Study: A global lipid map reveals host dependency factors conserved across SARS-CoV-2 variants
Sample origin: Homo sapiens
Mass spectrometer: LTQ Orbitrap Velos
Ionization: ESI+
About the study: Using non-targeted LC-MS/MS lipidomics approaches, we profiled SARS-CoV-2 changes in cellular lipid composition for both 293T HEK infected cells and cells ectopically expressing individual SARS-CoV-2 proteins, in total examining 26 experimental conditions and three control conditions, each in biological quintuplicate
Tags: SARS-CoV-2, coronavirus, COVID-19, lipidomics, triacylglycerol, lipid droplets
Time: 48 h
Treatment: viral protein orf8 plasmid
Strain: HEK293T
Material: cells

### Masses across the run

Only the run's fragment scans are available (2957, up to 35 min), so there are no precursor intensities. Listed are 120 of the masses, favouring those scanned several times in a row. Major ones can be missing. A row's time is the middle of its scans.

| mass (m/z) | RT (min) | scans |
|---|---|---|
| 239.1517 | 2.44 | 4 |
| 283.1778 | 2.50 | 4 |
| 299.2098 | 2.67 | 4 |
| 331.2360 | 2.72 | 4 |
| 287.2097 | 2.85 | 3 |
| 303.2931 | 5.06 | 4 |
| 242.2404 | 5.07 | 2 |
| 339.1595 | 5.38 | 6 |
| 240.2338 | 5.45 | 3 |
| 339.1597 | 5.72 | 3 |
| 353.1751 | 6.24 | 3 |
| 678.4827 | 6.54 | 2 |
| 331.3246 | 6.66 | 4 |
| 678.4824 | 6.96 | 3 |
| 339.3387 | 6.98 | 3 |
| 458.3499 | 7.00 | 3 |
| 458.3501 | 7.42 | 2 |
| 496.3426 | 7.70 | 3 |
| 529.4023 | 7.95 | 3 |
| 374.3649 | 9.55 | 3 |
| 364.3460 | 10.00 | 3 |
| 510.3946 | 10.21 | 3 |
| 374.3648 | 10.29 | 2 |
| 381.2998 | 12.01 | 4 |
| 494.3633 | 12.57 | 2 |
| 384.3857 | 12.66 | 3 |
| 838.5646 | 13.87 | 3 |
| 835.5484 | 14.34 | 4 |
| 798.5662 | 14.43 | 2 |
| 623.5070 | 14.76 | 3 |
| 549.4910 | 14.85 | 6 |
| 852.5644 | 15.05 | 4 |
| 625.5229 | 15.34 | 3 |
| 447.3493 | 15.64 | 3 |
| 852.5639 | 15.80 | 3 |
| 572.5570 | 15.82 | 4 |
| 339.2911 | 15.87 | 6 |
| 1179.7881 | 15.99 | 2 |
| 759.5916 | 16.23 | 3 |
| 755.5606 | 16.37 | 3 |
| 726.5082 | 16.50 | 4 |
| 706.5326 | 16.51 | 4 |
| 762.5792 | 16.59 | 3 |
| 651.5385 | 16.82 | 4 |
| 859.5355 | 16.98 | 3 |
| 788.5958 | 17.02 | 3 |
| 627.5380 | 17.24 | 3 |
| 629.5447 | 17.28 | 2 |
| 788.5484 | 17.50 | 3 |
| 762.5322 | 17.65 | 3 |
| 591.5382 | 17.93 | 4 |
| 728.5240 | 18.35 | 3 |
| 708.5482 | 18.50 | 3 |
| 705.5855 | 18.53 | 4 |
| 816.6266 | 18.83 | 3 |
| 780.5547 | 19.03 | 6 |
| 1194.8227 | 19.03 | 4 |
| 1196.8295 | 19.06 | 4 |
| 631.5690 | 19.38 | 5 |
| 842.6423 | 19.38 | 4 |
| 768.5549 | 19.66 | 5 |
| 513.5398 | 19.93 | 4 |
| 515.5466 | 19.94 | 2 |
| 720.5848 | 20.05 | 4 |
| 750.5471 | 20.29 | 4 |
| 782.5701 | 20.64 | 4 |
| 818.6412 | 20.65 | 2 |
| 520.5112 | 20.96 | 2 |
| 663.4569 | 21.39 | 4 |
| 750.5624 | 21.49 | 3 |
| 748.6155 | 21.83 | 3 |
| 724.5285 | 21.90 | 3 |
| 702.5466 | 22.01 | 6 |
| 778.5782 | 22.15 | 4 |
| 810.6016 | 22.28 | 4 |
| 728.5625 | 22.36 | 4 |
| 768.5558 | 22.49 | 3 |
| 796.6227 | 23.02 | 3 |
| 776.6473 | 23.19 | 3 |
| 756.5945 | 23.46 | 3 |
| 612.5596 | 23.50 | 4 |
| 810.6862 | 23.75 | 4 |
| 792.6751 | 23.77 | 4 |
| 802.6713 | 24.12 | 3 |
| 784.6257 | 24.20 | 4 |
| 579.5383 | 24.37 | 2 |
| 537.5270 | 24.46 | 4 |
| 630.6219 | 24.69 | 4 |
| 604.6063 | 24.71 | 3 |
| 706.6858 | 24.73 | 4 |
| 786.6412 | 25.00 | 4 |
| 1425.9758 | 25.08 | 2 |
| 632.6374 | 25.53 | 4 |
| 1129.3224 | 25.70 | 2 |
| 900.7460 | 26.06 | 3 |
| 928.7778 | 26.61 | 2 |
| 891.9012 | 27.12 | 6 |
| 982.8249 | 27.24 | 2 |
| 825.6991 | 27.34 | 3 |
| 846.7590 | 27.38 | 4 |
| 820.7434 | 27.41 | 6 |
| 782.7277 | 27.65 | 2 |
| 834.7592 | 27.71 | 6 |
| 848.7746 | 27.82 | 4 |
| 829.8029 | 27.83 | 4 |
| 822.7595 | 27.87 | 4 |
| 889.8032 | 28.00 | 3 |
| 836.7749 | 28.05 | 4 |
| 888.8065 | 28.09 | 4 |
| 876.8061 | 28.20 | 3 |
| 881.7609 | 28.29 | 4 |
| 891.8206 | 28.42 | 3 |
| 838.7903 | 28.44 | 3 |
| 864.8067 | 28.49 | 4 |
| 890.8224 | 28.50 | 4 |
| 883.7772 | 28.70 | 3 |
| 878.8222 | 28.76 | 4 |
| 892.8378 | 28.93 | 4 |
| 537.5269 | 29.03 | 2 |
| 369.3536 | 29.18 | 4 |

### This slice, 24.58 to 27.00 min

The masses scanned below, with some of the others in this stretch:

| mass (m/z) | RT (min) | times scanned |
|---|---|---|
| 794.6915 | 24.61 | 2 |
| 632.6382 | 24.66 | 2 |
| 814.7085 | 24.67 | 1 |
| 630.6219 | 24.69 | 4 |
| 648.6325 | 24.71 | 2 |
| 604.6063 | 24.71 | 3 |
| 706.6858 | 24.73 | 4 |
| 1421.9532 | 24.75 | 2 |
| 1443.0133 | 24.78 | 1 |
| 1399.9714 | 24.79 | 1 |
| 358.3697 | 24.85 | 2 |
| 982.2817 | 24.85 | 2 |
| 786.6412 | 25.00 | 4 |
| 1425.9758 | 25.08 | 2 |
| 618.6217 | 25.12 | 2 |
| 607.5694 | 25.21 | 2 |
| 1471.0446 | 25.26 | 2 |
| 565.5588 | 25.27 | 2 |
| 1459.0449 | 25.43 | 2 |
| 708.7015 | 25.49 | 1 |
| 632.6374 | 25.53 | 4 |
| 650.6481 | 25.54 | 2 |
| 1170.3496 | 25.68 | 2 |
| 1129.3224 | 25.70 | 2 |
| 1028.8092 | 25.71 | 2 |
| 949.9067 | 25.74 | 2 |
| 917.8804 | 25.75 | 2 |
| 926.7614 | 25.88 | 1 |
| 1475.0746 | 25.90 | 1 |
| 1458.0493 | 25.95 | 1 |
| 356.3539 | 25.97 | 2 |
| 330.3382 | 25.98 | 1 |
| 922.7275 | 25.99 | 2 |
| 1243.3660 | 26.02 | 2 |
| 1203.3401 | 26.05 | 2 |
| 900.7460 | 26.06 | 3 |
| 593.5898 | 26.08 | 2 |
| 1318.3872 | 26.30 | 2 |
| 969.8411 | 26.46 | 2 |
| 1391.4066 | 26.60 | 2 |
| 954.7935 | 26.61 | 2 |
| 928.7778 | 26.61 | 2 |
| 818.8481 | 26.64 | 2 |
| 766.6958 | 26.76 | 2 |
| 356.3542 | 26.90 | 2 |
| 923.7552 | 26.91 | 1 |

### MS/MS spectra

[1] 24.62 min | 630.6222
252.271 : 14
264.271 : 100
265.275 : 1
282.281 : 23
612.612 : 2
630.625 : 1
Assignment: Lipid: Cer 18:1;O2/24:1 (C42H81NO3, [M+H-H2O]+).
Peak assignments:
- 252.271: C17H34N+
- 264.271: C18H34N+
- 282.281: C18H36NO+
- 630.625: C42H80NO2+ precursor

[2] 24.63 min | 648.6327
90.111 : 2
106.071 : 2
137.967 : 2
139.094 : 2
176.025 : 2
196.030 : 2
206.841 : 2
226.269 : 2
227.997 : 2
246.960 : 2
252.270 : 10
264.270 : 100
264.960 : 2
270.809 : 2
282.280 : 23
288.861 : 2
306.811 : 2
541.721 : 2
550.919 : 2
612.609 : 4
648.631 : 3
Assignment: The fragments point to ceramide: Cer 18:1;O2/24:1, C42H81NO3, [M+H]+.
Peak assignments:
- 252.270: C17H34N+
- 264.270: C18H34N+
- 282.280: C18H36NO+
- 648.631: C42H82NO3+ precursor

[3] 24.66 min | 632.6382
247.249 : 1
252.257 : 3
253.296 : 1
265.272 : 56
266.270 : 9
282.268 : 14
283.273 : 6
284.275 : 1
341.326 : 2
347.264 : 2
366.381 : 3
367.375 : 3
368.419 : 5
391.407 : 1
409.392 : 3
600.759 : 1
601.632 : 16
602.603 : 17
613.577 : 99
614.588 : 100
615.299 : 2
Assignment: Ion formula C42H82NO2+; adduct and structure open. A better scan would help confirm this. Much of the strong signal is not assigned to this ion.

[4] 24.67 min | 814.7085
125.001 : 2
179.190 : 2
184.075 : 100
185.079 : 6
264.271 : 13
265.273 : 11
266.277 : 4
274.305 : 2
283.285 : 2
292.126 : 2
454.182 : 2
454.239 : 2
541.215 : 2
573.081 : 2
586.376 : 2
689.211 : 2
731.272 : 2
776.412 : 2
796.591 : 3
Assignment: A weak lead: CerP 48:1;O2, C48H96NO6P, [M+H]+.
Peak assignments:
- 184.075: C5H15NO4P+
- 264.271: C18H34N+

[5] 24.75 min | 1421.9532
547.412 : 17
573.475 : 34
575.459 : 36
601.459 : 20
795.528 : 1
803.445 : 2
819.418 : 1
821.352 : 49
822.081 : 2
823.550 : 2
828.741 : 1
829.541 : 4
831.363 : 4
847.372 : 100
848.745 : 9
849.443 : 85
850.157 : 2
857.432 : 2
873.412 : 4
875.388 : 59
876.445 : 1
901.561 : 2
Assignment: Tentative composition C77H140NaO17P2+. Another ion of the same compound would help confirm this. Much of the strong signal is not assigned to this ion.

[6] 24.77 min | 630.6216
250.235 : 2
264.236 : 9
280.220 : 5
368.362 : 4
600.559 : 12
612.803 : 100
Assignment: Ion formula C42H80NO2+; adduct and structure open. A better scan would help confirm this. Much of the strong signal is not assigned to this ion.

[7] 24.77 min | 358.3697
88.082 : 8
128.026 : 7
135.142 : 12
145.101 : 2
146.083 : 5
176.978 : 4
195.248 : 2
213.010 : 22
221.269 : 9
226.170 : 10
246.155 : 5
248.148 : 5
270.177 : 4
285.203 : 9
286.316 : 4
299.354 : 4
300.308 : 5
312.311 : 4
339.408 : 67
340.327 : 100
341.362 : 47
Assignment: Tentative composition C22H48NO2+.

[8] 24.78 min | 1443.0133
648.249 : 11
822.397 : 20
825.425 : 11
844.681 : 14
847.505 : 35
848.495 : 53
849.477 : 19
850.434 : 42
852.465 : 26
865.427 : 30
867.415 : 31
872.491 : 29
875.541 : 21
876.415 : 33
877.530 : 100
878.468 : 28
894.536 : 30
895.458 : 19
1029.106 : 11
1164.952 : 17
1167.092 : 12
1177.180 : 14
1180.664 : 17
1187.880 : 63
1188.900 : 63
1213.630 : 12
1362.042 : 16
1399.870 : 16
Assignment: Tentative composition C79H146NO17P2+. Much of the strong signal is not assigned to this ion.

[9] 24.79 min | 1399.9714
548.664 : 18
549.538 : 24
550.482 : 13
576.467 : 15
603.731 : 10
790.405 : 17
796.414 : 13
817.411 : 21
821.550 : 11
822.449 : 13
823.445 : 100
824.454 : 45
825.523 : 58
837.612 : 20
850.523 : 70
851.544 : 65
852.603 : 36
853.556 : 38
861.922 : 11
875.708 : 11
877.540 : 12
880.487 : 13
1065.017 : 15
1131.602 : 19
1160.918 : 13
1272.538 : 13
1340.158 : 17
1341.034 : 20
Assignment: Tentative composition C77H141O17P2+. Another ion of the same compound would help confirm this. Much of the strong signal is not assigned to this ion.

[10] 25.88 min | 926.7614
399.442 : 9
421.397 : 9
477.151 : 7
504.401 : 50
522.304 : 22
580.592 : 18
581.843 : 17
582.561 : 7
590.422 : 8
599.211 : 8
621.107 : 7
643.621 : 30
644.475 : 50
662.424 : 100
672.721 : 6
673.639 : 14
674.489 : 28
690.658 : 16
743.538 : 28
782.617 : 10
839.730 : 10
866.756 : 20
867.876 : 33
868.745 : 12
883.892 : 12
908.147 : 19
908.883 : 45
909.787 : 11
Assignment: Tentative composition C54H105NO8P+. Another ion of the same compound would help confirm this.

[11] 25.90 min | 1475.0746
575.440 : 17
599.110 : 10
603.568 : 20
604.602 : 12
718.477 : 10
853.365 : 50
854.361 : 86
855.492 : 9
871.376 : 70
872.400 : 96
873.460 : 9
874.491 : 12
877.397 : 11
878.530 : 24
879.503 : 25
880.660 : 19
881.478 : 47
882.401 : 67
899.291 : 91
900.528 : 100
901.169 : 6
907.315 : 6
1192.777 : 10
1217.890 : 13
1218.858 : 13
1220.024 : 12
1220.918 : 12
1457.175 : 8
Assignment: Tentative composition C81H154NO17P2+. Much of the strong signal is not assigned to this ion.

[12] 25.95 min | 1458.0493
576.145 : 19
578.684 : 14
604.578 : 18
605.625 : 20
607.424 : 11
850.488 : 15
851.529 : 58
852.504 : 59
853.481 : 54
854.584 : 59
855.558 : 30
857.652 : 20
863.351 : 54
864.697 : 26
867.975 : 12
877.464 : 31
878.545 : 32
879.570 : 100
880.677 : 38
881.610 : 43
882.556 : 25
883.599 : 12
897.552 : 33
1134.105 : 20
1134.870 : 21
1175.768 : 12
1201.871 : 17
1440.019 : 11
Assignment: Tentative composition C81H151O17P2+. Another ion of the same compound would help confirm this. Much of the strong signal is not assigned to this ion.

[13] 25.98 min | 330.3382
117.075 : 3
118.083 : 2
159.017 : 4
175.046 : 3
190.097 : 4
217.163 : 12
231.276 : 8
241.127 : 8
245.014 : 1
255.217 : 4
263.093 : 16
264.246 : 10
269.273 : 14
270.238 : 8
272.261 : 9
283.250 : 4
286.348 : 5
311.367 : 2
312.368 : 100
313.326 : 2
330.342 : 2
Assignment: Tentative composition C20H44NO2+. Much of the strong signal is not assigned to this ion.

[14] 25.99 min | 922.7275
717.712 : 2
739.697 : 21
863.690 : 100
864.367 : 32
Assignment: Tentative composition C52H102NNaO8P+.
Peak assignments:
- 739.697: C48H92NaO3+
- 863.690: C50H97NaO7P+

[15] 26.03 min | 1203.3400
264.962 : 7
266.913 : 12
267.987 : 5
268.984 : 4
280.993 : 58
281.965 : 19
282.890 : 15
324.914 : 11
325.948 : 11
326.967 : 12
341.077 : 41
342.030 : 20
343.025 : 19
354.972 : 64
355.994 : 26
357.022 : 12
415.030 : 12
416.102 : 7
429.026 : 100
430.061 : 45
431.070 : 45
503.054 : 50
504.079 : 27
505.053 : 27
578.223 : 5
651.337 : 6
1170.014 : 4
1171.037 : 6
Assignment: Reads as siloxane background ion. A better scan would help confirm this.

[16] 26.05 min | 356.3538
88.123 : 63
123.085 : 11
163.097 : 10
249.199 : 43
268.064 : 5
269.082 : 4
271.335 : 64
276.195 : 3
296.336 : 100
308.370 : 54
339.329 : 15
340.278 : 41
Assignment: Tentative composition C22H46NO2+. Much of the strong signal is not assigned to this ion.

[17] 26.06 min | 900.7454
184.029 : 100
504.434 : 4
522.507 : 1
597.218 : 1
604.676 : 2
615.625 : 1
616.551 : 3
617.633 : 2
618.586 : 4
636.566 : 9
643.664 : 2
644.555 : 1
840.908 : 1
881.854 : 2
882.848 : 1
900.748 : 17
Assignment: Tentative composition C52H103NO8P+. A better scan would help confirm this.
Peak assignments:
- 184.029: C8H9O3P+•
- 900.748: C52H103NO8P+ precursor

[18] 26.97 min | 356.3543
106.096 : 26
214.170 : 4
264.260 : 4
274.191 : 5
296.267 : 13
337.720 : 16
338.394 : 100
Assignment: Ion formula C22H46NO2+; adduct and structure open. Much of the strong signal is not assigned to this ion.

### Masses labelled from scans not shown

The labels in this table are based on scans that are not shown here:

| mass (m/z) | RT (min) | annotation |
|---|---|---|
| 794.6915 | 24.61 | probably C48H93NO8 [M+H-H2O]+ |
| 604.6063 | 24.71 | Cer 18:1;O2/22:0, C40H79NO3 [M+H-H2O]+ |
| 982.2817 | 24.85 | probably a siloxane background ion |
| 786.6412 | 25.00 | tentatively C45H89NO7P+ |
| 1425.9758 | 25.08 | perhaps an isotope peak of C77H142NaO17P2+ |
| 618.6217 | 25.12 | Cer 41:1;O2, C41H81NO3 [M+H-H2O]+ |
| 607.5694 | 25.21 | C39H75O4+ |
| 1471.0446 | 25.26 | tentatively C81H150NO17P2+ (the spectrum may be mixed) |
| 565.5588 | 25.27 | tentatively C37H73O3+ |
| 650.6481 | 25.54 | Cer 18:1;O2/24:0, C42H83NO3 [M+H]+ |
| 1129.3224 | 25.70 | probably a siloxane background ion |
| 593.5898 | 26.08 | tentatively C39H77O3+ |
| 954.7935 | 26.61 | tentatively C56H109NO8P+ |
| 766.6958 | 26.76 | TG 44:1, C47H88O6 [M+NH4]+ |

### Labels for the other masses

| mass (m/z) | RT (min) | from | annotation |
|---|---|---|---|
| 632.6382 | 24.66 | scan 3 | probably C42H82NO2+ (the spectrum may be mixed) |
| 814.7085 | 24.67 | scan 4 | tentatively CerP 48:1;O2, C48H96NO6P [M+H]+ |
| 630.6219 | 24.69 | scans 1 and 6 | Cer 18:1;O2/24:1, C42H81NO3 [M+H-H2O]+ |
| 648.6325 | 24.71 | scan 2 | Cer 18:1;O2/24:1, C42H81NO3 [M+H]+ |
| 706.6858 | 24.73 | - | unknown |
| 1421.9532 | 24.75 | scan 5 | tentatively C77H140NaO17P2+ (the spectrum may be mixed) |
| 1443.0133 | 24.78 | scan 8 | tentatively C79H146NO17P2+ (the spectrum may be mixed) |
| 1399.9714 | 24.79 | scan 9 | tentatively C77H141O17P2+ (the spectrum may be mixed) |
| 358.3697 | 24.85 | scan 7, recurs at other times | tentatively C22H48NO2+ (perhaps background, or a peak's tail) |
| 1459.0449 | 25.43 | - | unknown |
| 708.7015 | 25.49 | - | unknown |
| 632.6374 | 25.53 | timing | probably [M+H-H2O]+ of the molecule that gives 650.6481 (Cer 18:1;O2/24:0) |
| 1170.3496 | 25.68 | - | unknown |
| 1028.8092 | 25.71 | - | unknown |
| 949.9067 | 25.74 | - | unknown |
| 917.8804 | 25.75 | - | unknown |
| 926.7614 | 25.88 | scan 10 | tentatively C54H105NO8P+ |
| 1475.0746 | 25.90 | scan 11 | tentatively C81H154NO17P2+ (the spectrum may be mixed) |
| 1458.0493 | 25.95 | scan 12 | tentatively C81H151O17P2+ (the spectrum may be mixed) |
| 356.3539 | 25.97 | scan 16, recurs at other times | tentatively C22H46NO2+ (the spectrum may be mixed) (perhaps background, or a peak's tail) |
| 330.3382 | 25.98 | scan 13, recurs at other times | tentatively C20H44NO2+ (the spectrum may be mixed) (perhaps background, or a peak's tail) |
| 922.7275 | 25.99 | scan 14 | tentatively C52H102NNaO8P+ |
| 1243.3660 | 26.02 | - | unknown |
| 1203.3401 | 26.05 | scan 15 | probably a siloxane background ion |
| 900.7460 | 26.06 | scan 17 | tentatively C52H103NO8P+ |
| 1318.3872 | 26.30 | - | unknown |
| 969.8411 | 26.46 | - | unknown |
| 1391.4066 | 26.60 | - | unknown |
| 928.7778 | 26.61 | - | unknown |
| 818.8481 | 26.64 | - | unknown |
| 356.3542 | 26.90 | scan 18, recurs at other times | probably C22H46NO2+ (the spectrum may be mixed) (perhaps background, or a peak's tail) |
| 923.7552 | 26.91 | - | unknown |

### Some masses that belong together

- At 25.54 min, 2 masses probably come from one molecule, Cer 18:1;O2/24:0 (C42H83NO3): 650.6481 [M+H]+ and 632.6374 [M+H-H2O]+.